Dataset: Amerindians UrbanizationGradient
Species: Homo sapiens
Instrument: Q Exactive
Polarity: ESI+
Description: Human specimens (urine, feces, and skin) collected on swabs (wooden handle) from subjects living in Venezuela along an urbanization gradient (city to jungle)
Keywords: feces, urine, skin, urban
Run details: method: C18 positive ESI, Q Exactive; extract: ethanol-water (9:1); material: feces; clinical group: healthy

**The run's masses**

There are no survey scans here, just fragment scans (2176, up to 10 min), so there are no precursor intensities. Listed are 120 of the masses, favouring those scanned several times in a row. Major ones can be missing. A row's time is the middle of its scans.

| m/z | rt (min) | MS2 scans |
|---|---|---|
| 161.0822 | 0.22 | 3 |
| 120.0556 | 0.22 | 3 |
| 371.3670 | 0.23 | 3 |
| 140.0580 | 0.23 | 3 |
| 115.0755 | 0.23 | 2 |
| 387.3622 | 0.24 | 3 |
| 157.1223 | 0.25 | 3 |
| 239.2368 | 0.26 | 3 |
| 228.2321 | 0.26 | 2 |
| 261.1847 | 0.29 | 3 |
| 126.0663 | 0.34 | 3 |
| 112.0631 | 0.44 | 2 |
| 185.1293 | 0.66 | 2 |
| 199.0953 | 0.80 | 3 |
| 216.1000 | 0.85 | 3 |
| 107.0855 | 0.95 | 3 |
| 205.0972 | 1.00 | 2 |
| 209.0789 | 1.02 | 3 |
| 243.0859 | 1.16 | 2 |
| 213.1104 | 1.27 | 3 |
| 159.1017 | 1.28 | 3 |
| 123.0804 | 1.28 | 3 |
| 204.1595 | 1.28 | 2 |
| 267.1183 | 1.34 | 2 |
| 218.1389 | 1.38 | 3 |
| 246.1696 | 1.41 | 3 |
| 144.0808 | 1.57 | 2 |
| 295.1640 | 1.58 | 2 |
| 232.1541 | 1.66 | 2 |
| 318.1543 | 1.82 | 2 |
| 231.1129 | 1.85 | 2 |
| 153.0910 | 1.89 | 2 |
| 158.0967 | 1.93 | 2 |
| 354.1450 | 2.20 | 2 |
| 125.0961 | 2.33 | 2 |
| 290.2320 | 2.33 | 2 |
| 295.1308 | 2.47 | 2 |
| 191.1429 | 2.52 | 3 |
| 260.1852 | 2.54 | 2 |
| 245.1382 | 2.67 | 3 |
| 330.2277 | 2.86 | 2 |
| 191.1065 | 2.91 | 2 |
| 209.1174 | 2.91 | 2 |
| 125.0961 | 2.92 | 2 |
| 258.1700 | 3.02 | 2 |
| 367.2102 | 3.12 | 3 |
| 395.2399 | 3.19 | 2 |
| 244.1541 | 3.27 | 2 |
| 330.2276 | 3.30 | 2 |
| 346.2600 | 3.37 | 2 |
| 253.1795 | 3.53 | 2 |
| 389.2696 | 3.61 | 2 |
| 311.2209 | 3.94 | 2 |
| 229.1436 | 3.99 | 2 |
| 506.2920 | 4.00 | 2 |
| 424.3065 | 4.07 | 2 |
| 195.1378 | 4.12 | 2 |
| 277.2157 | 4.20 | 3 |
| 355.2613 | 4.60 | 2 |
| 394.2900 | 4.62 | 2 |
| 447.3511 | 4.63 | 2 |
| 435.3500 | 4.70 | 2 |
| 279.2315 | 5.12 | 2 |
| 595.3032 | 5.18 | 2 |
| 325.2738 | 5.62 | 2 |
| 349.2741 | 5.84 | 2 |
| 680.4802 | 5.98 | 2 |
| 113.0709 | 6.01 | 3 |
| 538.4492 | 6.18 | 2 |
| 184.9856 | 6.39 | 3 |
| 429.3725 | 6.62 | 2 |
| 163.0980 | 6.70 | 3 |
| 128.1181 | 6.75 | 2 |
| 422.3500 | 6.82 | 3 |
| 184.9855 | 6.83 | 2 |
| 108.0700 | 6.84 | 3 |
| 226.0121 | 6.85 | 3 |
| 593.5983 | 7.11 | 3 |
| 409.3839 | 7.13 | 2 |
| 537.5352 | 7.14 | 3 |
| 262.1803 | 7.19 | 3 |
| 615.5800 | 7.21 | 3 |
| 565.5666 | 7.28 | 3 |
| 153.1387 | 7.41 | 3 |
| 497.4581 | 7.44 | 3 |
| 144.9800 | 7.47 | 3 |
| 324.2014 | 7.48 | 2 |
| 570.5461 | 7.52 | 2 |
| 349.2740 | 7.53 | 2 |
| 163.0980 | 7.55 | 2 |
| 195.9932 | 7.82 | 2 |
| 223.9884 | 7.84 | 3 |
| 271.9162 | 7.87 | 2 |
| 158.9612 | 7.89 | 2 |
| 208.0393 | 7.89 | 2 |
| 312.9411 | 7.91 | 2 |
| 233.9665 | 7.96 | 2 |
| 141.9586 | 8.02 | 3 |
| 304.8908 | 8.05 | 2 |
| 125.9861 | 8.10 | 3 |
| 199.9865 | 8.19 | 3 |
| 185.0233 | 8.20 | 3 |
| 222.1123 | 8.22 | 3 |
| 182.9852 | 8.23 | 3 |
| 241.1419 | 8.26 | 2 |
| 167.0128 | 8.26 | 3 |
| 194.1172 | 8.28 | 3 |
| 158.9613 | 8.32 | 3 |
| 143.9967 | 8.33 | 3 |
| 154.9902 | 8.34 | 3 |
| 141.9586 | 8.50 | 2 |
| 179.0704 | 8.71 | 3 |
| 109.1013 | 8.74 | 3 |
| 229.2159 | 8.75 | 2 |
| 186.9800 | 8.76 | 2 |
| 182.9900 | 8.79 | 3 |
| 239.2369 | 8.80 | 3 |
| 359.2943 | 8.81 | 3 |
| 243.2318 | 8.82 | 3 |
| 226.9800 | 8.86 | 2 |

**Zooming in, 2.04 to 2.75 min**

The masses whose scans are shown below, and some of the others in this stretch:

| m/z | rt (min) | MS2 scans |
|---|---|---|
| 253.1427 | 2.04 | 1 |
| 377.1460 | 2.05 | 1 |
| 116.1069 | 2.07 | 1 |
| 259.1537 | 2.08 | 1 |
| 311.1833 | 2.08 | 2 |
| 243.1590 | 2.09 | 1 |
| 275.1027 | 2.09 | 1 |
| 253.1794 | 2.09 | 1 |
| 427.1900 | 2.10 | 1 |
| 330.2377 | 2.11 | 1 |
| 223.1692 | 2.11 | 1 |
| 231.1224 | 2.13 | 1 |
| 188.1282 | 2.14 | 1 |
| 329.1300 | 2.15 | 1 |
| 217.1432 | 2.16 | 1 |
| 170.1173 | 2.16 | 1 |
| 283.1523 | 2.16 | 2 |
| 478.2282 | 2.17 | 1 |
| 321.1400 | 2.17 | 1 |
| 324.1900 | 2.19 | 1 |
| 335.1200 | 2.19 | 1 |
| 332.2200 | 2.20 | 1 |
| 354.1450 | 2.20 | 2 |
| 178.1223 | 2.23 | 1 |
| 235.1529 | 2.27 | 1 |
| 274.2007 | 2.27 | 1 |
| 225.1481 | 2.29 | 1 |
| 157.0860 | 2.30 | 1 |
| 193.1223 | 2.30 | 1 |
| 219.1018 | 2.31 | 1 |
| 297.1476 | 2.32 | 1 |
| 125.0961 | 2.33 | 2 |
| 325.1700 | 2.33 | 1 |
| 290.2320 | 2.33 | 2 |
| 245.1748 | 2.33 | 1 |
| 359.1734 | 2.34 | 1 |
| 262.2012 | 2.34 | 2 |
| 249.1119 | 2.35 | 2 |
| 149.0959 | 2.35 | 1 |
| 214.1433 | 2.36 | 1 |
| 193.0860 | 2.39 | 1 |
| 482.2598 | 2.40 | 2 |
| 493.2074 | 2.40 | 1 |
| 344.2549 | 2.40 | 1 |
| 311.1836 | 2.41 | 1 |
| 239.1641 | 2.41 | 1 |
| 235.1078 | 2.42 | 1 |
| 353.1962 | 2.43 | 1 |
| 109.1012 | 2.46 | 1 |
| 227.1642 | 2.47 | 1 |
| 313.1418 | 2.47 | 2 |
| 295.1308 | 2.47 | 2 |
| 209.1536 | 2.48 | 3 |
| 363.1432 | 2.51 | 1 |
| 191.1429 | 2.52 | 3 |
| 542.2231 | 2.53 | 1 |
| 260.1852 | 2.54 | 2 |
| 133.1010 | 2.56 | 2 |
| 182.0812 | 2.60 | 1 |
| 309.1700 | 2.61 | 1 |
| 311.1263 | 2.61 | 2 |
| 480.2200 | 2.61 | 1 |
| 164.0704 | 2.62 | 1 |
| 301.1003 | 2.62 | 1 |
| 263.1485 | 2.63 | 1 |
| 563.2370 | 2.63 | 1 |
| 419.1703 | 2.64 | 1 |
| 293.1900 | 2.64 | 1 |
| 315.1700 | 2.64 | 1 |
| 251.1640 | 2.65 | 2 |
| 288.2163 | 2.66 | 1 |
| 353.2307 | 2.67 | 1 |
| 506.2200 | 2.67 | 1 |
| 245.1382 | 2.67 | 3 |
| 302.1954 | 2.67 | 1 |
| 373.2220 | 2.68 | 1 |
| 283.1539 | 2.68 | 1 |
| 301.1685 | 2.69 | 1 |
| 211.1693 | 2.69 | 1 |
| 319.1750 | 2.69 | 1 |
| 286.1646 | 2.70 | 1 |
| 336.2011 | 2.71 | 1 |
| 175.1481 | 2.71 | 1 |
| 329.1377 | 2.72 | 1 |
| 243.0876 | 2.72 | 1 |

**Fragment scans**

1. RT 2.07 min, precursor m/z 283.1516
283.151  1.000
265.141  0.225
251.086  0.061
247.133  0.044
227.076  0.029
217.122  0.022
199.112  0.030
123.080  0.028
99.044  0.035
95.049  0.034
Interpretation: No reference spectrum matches. No formula scored well. Precursor loses H2O to 265.141.

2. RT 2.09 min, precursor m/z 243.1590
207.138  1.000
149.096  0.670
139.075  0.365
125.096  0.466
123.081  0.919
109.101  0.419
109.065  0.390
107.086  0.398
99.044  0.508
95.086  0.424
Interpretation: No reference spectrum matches. No formula scored well. Precursor loses 2 H2O to 207.138. By mass alone: 109.101 C8H13+, 107.086 C8H11+, 95.086 C7H11+.

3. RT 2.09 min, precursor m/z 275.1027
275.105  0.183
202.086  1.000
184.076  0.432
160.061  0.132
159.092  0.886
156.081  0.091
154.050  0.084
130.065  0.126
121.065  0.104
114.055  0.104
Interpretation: Precursor ion composition C14H15N2O4+; no structure assigned.
Peaks: 114.055: C5H8NO2+; 121.065: C8H9O+; 130.065: C9H8N+; 154.050: C7H8NO3+; 156.081: C11H10N+; 159.092: C10H11N2+; 160.061: C6H10NO4+; 184.076: C12H10NO+; 202.086: C12H12NO2+; 275.105: precursor

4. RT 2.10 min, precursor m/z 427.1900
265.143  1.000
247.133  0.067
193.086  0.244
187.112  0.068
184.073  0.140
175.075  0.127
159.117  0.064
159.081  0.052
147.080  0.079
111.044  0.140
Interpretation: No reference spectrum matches. Ranked ion formulas (unconfirmed): C28H27O4+, score 0.39. By mass alone: 159.117 C12H15+.

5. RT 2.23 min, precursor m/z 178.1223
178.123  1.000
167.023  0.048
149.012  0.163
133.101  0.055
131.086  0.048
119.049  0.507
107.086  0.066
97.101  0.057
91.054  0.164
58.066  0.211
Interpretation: Composition C11H16NO+; not identified further. Confidence 1.00.
Peaks: 58.066: C3H8N+; 91.054: C7H7+; 97.101: C7H13+; 107.086: C8H11+; 119.049: C8H7O+; 131.086: C10H11+; 178.123: precursor
Candidates for C11H16NO [M]+, with the chance of each: (2-formylphenyl)methyl-trimethylazanium, C[N+](C)(C)Cc1ccccc1C=O, p=0.16; trimethyl(phenacyl)azanium, C[N+](C)(C)CC(=O)c1ccccc1, p=0.09; (3-formylphenyl)methyl-trimethylazanium, C[N+](C)(C)Cc1cccc(C=O)c1, p=0.06; something else, p=0.69

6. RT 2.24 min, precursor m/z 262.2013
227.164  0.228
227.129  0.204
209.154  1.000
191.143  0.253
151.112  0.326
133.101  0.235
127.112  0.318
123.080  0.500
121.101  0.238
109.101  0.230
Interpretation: C13H28NO4+; most likely C13H24O4 as [M+NH4]+. No structure assigned. Confidence 0.90.
Peaks: 109.101: C8H13+; 123.080: C8H11O+; 127.112: C8H15O+; 151.112: C10H15O+; 191.143: C13H19O+; 209.154: C13H21O2+; 227.164: C13H23O3+

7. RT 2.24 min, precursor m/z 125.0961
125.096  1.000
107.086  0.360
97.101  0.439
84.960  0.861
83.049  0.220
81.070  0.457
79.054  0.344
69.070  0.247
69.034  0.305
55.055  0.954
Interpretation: Composition C8H13O+; not identified further. May be an in-source fragment. Confidence 1.00.
Peaks: 55.055: C4H7+; 69.034: C4H5O+; 69.070: C5H9+; 79.054: C6H7+; 81.070: C6H9+; 83.049: C5H7O+; 97.101: C7H13+; 107.086: C8H11+

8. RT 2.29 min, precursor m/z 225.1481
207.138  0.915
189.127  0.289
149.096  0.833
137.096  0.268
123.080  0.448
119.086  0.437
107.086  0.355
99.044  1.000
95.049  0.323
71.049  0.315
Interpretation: C13H21O3+; most likely C13H20O3 as [M+H]+. No structure assigned. Confidence 0.88.
Peaks: 71.049: C4H7O+; 95.049: C6H7O+; 99.044: C5H7O2+; 107.086: C8H11+; 119.086: C9H11+; 123.080: C8H11O+; 137.096: C9H13O+; 149.096: C10H13O+; 189.127: C13H17O+; 207.138: C13H19O2+

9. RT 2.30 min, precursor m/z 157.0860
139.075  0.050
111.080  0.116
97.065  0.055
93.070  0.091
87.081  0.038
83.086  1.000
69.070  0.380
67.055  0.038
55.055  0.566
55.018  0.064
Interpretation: Composition C8H13O3+; not identified further. Confidence 1.00.
Peaks: 55.018: C3H3O+; 55.055: C4H7+; 69.070: C5H9+; 83.086: C6H11+; 93.070: C7H9+; 97.065: C6H9O+; 111.080: C7H11O+; 139.075: C8H11O2+

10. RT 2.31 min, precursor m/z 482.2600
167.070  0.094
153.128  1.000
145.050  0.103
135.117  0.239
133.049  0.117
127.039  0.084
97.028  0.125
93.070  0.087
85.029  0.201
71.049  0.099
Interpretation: C21H40NO11+; most likely C21H36O11 as [M+NH4]+. No structure assigned. Confidence 0.95.
Peaks: 71.049: C4H7O+; 85.029: C4H5O2+; 93.070: C7H9+; 97.028: C5H5O2+; 127.039: C6H7O3+; 133.049: C5H9O4+; 145.050: C6H9O4+; 153.128: C10H17O+; 167.070: C9H11O3+
Candidates for C21H36O11 [M+NH4]+, with the chance of each: C=CC1(C)CCC(C(C)(C)OC2OC(COC3OCC(O)(CO)C3O)C(O)C(O)C2O)O1, p=0.13; CC1(C)C2CCC(O)(COC3OC(COC4OCC(O)(CO)C4O)C(O)C(O)C3O)C1C2, p=0.04; CC1(C)OC2(C)CCC1CC2OC1OC(COC2OCC(O)(CO)C2O)C(O)C(O)C1O, p=0.04; Linalool oxide D 3-[apiosyl-(1->6)-glucoside], C=CC1(C)CCC(OC2OC(COC3OCC(O)(CO)C3O)C(O)C(O)C2O)C(C)(C)O1, p=0.04; something else, p=0.75

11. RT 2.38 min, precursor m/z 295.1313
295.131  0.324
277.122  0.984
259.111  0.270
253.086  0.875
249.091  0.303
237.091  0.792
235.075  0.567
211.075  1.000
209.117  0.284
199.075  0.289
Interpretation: Composition C19H19O3+; not identified further. May be an in-source fragment. Confidence 1.00.
Peaks: 199.075: C13H11O2+; 211.075: C14H11O2+; 235.075: C16H11O2+; 237.091: C16H13O2+; 249.091: C17H13O2+; 253.086: C16H13O3+; 259.111: C19H15O+; 277.122: C19H17O2+; 295.131: precursor

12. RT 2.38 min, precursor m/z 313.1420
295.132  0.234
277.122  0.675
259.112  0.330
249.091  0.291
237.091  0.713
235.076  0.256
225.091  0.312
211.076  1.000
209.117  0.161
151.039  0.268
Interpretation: Composition C19H21O4+; not identified further. May be an in-source fragment. Confidence 1.00.
Peaks: 151.039: C8H7O3+; 209.117: C12H17O3+; 211.076: C14H11O2+; 225.091: C15H13O2+; 235.076: C16H11O2+; 237.091: C16H13O2+; 249.091: C17H13O2+; 259.112: C19H15O+; 277.122: C19H17O2+; 295.132: C19H19O3+

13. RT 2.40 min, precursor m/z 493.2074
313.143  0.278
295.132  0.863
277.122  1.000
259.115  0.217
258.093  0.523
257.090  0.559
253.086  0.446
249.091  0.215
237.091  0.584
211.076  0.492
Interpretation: C25H33O10+; most likely C25H32O10 as [M+H]+. No structure assigned. Confidence 0.98.
Peaks: 211.076: C14H11O2+; 237.091: C16H13O2+; 249.091: C17H13O2+; 253.086: C16H13O3+; 295.132: C19H19O3+; 313.143: C19H21O4+

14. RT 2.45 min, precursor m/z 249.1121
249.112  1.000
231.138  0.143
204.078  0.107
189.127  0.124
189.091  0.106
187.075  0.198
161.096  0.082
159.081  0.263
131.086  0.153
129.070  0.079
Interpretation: Composition C14H17O4+; not identified further. Confidence 1.00.
Peaks: 129.070: C10H9+; 131.086: C10H11+; 159.081: C11H11O+; 161.096: C11H13O+; 187.075: C12H11O2+; 189.091: C12H13O2+; 204.078: C12H12O3+•; 249.112: precursor

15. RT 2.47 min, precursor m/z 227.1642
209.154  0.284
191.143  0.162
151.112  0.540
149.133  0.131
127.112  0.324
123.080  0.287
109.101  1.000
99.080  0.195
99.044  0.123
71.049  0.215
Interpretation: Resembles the [M+H]+ spectrum of 7-methylidene-10-oxo-4-propan-2-ylundec-5-enoic acid (C=C(C=CC(CCC(=O)O)C(C)C)CCC(C)=O, m/z 253.1798); the precursor differs by -C2H2. 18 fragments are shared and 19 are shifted. Likely C13H22O3, observed as [M+H]+. The scaffold is a hypothesis.
Peaks: 71.049: C4H7O+; 99.044: C5H7O2+; 109.101: C8H13+; 123.080: C8H11O+; 127.112: C8H15O+; 149.133: C11H17+; 151.112: C10H15O+; 191.143: C13H19O+; 209.154: C13H21O2+

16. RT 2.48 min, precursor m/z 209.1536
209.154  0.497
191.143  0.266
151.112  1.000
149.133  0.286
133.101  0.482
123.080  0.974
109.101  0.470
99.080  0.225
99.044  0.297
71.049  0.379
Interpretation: Composition C13H21O2+; not identified further. Confidence 1.00.
Peaks: 71.049: C4H7O+; 99.044: C5H7O2+; 99.080: C6H11O+; 109.101: C8H13+; 123.080: C8H11O+; 149.133: C11H17+; 151.112: C10H15O+; 191.143: C13H19O+; 209.154: precursor

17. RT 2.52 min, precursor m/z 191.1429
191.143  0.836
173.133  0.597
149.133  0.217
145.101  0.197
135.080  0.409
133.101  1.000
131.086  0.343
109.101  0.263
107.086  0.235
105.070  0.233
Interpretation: Composition C13H19O+; not identified further. Confidence 1.00.
Peaks: 105.070: C8H9+; 107.086: C8H11+; 109.101: C8H13+; 131.086: C10H11+; 135.080: C9H11O+; 145.101: C11H13+; 149.133: C11H17+; 173.133: C13H17+; 191.143: precursor

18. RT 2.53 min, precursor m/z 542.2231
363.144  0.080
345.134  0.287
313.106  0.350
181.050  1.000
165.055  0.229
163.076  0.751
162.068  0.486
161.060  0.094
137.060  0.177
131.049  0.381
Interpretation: [M+NH4]+ of C25H32O12; a weak lead is COc1cc(C2Oc3cc(CCCO)cc(OC4OC(CO)C(O)C(O)C4O)c3OC2CO)ccc1O or something close to it. Confidence 0.50. Likely class: Lignan glycosides.
Peaks: 131.049: C9H7O+; 137.060: C8H9O2+; 161.060: C10H9O2+; 162.068: C10H10O2+•; 163.076: C10H11O2+; 165.055: C9H9O3+; 181.050: C9H9O4+; 345.134: C19H21O6+; 363.144: C19H23O7+
Candidates for C25H32O12 [M+NH4]+, with the chance of each: COc1cc(C2Oc3cc(CCCO)cc(OC4OC(CO)C(O)C(O)C4O)c3OC2CO)ccc1O, p=0.23; COc1cc(C2Oc3cc(CCCO)cc(O)c3OC2CO)ccc1OC1OC(CO)C(O)C(O)C1O, p=0.04; something else, p=0.73

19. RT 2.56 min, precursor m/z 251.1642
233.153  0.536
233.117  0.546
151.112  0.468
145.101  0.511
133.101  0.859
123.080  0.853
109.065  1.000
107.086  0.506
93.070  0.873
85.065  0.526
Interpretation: Composition C15H23O3+; not identified further. Confidence 1.00.
Peaks: 85.065: C5H9O+; 93.070: C7H9+; 107.086: C8H11+; 109.065: C7H9O+; 123.080: C8H11O+; 145.101: C11H13+; 151.112: C10H15O+; 233.153: C15H21O2+

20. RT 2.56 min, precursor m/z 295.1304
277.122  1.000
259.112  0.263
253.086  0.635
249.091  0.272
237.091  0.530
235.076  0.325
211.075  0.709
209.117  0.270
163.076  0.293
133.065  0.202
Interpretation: C19H19O3+; most likely C19H18O3 as [M+H]+. No structure assigned. Confidence 0.90.
Peaks: 133.065: C9H9O+; 163.076: C10H11O2+; 211.075: C14H11O2+; 235.076: C16H11O2+; 237.091: C16H13O2+; 249.091: C17H13O2+; 253.086: C16H13O3+; 259.112: C19H15O+; 277.122: C19H17O2+
Candidates for C19H18O3 [M+H]+, with the chance of each: O=C1C=CCCc2ccc(O)c(c2)-c2cc(ccc2O)CC1, p=0.14; O=C1C=CCCCc2ccc(O)c(c2)-c2cc(ccc2O)C1, p=0.07; O=C1C=CCc2ccc(O)c(c2)-c2cc(ccc2O)CCC1, p=0.04; something else, p=0.75

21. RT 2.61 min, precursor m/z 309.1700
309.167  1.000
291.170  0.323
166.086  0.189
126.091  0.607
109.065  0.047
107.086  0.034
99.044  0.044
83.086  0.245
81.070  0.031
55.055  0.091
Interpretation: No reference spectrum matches. No formula scored well. By mass alone: 107.086 C8H11+, 83.086 C6H11+, 81.070 C6H9+, 55.055 C4H7+.

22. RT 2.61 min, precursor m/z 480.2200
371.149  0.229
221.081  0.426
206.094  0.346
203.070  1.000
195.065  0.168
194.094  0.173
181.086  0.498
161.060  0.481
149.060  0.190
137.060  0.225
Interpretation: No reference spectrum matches. Ranked ion formulas (unconfirmed): C28H34NO4S+, score 0.27.

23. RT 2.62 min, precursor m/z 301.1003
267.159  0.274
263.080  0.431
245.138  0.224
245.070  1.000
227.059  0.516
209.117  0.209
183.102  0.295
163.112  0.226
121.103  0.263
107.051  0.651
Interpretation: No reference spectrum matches. No formula scored well.

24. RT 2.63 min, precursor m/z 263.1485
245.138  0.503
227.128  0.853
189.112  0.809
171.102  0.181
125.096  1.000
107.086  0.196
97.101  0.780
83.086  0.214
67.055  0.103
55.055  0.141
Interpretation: Likely the lipid MG 9:1;O2 (C12H22O6, [M+H]+). Confidence 0.78.
Peaks: 55.055: C4H7+; 67.055: C5H7+; 83.086: C6H11+; 97.101: C7H13+; 107.086: C8H11+; 171.102: C9H15O3+; 189.112: C9H17O4+; 227.128: C12H19O4+; 245.138: C12H21O5+

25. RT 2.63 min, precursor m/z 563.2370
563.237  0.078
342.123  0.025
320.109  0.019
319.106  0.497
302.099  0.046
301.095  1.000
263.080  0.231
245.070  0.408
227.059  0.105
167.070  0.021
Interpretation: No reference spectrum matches. Ranked ion formulas (unconfirmed): C29H36N2NaO8+, score 0.12.

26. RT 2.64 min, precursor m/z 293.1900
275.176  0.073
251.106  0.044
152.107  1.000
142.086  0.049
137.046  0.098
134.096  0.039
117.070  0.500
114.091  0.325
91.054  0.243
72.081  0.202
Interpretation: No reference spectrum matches. No formula scored well. By mass alone: 117.070 C9H9+, 91.054 C7H7+, 72.081 C4H10N+. Possible markers: 91.054 (benzyl or tropylium).

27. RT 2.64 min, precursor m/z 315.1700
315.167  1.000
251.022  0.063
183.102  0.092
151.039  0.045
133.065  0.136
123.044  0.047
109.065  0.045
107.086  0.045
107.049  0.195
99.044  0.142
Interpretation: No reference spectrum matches. Ranked ion formulas (unconfirmed): C18H23N2O3+, score 0.39. By mass alone: 107.086 C8H11+.

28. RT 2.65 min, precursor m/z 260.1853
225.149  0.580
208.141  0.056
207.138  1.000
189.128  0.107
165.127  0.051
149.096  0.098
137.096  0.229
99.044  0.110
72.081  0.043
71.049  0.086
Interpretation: C13H26NO4+; most likely C13H22O4 as [M+NH4]+. No structure assigned. Confidence 0.99.
Peaks: 71.049: C4H7O+; 99.044: C5H7O2+; 137.096: C9H13O+; 149.096: C10H13O+; 165.127: C11H17O+; 189.128: C13H17O+; 207.138: C13H19O2+; 225.149: C13H21O3+

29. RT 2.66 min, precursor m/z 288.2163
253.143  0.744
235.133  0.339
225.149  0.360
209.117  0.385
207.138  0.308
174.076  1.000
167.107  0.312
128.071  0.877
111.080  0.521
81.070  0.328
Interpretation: Best ion formula, uncertain: C15H30NO4+. A better scan would help confirm this. Confidence 0.75.
Peaks: 81.070: C6H9+; 111.080: C7H11O+; 174.076: C7H12NO4+; 207.138: C13H19O2+; 225.149: C13H21O3+

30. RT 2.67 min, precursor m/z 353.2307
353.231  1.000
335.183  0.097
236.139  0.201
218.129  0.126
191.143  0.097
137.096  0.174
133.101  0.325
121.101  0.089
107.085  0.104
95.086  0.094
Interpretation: Best ion formula, uncertain: C20H33O5+. Confidence 0.77.
Peaks: 95.086: C7H11+; 107.085: C8H11+; 137.096: C9H13O+; 191.143: C13H19O+; 218.129: C14H18O2+•; 236.139: C14H20O3+•; 353.231: precursor

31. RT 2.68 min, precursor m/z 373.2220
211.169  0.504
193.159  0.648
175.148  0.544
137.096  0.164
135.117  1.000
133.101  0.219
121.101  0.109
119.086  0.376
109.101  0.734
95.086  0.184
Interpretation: C19H33O7+; most likely C19H32O7 as [M+H]+. No structure assigned. Confidence 0.98. Likely class: Fatty Acyls.
Peaks: 95.086: C7H11+; 109.101: C8H13+; 119.086: C9H11+; 137.096: C9H13O+; 175.148: C13H19+; 193.159: C13H21O+; 211.169: C13H23O2+
Candidates for C19H32O7 [M+H]+, with the chance of each: CC1=CC(=O)CC(C)(C)C1CCC(C)OC1OC(CO)C(O)C(O)C1O, p=0.12; something else, p=0.88

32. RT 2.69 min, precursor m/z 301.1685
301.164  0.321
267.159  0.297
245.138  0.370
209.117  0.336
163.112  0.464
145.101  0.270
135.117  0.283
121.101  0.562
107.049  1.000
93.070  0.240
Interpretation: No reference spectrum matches. No formula scored well. By mass alone: 145.101 C11H13+, 93.070 C7H9+.

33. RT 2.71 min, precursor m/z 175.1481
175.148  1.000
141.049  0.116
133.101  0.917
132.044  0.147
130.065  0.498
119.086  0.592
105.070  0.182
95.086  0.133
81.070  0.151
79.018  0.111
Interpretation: Composition C13H19+; not identified further. A better scan would help confirm this. Confidence 0.97.
Peaks: 81.070: C6H9+; 95.086: C7H11+; 105.070: C8H9+; 119.086: C9H11+; 175.148: precursor

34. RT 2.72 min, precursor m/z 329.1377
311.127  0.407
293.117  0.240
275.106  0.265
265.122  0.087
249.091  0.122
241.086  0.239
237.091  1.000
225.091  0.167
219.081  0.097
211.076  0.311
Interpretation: Composition C19H21O5+; not identified further. Confidence 1.00.
Peaks: 211.076: C14H11O2+; 219.081: C16H11O+; 225.091: C15H13O2+; 237.091: C16H13O2+; 241.086: C15H13O3+; 249.091: C17H13O2+; 265.122: C18H17O2+; 275.106: C19H15O2+; 293.117: C19H17O3+; 311.127: C19H19O4+

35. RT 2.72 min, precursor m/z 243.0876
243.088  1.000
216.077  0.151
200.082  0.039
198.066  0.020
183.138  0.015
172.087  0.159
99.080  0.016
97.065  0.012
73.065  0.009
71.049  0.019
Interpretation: lumichrome, Cc1cc2nc3[nH]c(=O)[nH]c(=O)c3nc2cc1C; C12H10N4O2, [M+H]+. No standard was run. Confidence 0.91. Likely class: Pteridines and derivatives.
Peaks: 71.049: C4H7O+; 172.087: C10H10N3+; 198.066: C11H8N3O+; 200.082: C11H10N3O+; 216.077: C11H10N3O2+; 243.088: precursor
Candidates for C12H10N4O2 [M+H]+, with the chance of each: lumichrome, Cc1cc2nc3[nH]c(=O)[nH]c(=O)c3nc2cc1C, p=0.91; something else, p=0.09

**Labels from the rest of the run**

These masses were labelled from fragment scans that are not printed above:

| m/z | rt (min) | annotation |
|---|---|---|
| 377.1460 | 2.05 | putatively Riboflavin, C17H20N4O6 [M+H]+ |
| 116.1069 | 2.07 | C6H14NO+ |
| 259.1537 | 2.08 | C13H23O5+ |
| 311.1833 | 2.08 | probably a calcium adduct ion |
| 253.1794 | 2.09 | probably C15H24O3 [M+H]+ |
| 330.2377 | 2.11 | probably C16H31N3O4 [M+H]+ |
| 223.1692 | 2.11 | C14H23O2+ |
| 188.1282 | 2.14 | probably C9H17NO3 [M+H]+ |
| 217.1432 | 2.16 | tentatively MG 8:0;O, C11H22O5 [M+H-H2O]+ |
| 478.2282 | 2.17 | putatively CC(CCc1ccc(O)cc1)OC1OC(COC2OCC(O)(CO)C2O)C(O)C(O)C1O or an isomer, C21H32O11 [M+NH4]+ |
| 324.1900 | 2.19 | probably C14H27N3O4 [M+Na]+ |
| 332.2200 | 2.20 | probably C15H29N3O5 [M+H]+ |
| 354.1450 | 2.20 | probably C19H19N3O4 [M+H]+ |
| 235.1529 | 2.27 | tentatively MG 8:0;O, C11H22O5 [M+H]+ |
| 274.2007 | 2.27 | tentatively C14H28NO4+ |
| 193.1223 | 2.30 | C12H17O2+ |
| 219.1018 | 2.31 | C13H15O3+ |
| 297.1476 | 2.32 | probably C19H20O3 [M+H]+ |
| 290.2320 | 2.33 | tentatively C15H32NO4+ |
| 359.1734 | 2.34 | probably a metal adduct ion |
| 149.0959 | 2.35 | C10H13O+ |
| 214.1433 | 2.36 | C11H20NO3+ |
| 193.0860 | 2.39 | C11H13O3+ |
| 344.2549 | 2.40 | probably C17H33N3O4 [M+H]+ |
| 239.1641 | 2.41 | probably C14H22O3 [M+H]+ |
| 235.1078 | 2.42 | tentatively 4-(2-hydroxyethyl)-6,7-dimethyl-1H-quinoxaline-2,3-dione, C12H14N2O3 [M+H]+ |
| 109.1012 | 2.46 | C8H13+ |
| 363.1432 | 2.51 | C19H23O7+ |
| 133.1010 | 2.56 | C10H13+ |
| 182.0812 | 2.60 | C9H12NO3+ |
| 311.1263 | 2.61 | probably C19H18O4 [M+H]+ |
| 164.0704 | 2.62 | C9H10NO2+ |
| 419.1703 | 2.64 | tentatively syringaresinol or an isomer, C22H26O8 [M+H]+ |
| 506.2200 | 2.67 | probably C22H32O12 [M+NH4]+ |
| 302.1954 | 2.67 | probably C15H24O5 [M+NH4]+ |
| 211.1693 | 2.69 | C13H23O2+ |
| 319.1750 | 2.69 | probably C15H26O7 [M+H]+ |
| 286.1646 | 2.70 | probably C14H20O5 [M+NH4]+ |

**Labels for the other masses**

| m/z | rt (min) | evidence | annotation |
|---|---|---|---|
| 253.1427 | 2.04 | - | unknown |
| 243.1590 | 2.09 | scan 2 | unknown |
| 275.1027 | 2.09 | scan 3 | C14H15N2O4+ |
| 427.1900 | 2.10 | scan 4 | unknown |
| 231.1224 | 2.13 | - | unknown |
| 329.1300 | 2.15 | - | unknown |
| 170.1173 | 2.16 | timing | probably [M+H-H2O]+ of the molecule that gives 188.1282 (C9H17NO3) |
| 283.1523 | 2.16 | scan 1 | unknown |
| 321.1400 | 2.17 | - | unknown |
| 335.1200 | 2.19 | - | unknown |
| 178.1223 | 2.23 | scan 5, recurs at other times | C11H16NO+ (perhaps background, or a peak's tail) |
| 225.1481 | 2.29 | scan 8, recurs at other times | probably C13H20O3 [M+H]+ (perhaps background, or a peak's tail) |
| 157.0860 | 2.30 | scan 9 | C8H13O3+ |
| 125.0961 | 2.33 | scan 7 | C8H13O+ |
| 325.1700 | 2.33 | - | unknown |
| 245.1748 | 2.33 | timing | probably [M+H]+ of the molecule that gives 262.2012 (C13H24O4) |
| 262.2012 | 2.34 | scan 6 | probably C13H24O4 [M+NH4]+ |
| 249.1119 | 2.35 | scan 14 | C14H17O4+ |
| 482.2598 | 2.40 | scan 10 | probably C21H36O11 [M+NH4]+ |
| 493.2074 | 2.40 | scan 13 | probably C25H32O10 [M+H]+ |
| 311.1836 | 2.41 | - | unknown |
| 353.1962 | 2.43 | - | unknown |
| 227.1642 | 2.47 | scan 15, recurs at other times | probably C13H22O3 [M+H]+ (perhaps background, or a peak's tail) |
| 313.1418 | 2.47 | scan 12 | C19H21O4+ |
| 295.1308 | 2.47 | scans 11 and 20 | probably C19H18O3 [M+H]+ |
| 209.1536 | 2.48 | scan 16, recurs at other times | C13H21O2+ (perhaps background, or a peak's tail) |
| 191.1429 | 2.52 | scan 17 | C13H19O+ |
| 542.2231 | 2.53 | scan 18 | tentatively COc1cc(C2Oc3cc(CCCO)cc(OC4OC(CO)C(O)C(O)C4O)c3OC2CO)ccc1O or an isomer, C25H32O12 [M+NH4]+ |
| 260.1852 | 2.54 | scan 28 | probably C13H22O4 [M+NH4]+ |
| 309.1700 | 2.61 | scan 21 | unknown |
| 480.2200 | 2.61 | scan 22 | unknown |
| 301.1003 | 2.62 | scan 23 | unknown |
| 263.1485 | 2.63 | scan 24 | likely MG 9:1;O2, C12H22O6 [M+H]+ |
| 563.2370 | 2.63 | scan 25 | unknown |
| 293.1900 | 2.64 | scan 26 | unknown |
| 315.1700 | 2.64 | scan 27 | unknown |
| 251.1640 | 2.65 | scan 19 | C15H23O3+ |
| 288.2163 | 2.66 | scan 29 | tentatively C15H30NO4+ |
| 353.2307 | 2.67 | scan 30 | tentatively C20H33O5+ |
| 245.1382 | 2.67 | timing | probably [M+H-H2O]+ of the molecule that gives 263.1485 (likely MG 9:1;O2) |
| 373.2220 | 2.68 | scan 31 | probably C19H32O7 [M+H]+ |
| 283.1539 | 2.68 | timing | probably [M+H-2H2O]+ of the molecule that gives 319.1750 (C15H26O7) |
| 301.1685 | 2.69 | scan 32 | unknown |
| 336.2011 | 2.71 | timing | probably [M+NH4]+ of the molecule that gives 319.1750 (C15H26O7) |
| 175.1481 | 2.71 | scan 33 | probably C13H19+ |
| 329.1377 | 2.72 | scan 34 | C19H21O5+ |
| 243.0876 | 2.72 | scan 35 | lumichrome, C12H10N4O2 [M+H]+ |

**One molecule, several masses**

- At 2.14 min, 2 masses probably come from one molecule, C9H17NO3: 188.1282 [M+H]+ and 170.1173 [M+H-H2O]+.
- At 2.34 min, 2 masses probably come from one molecule, C13H24O4: 262.2012 [M+NH4]+ and 245.1748 [M+H]+.
- At 2.63 min, 2 masses probably come from one molecule, likely MG 9:1;O2 (C12H22O6): 263.1485 [M+H]+ and 245.1382 [M+H-H2O]+.
- At 2.69 min, 3 masses probably come from one molecule, C15H26O7: 319.1750 [M+H]+, 336.2011 [M+NH4]+ and 283.1539 [M+H-2H2O]+.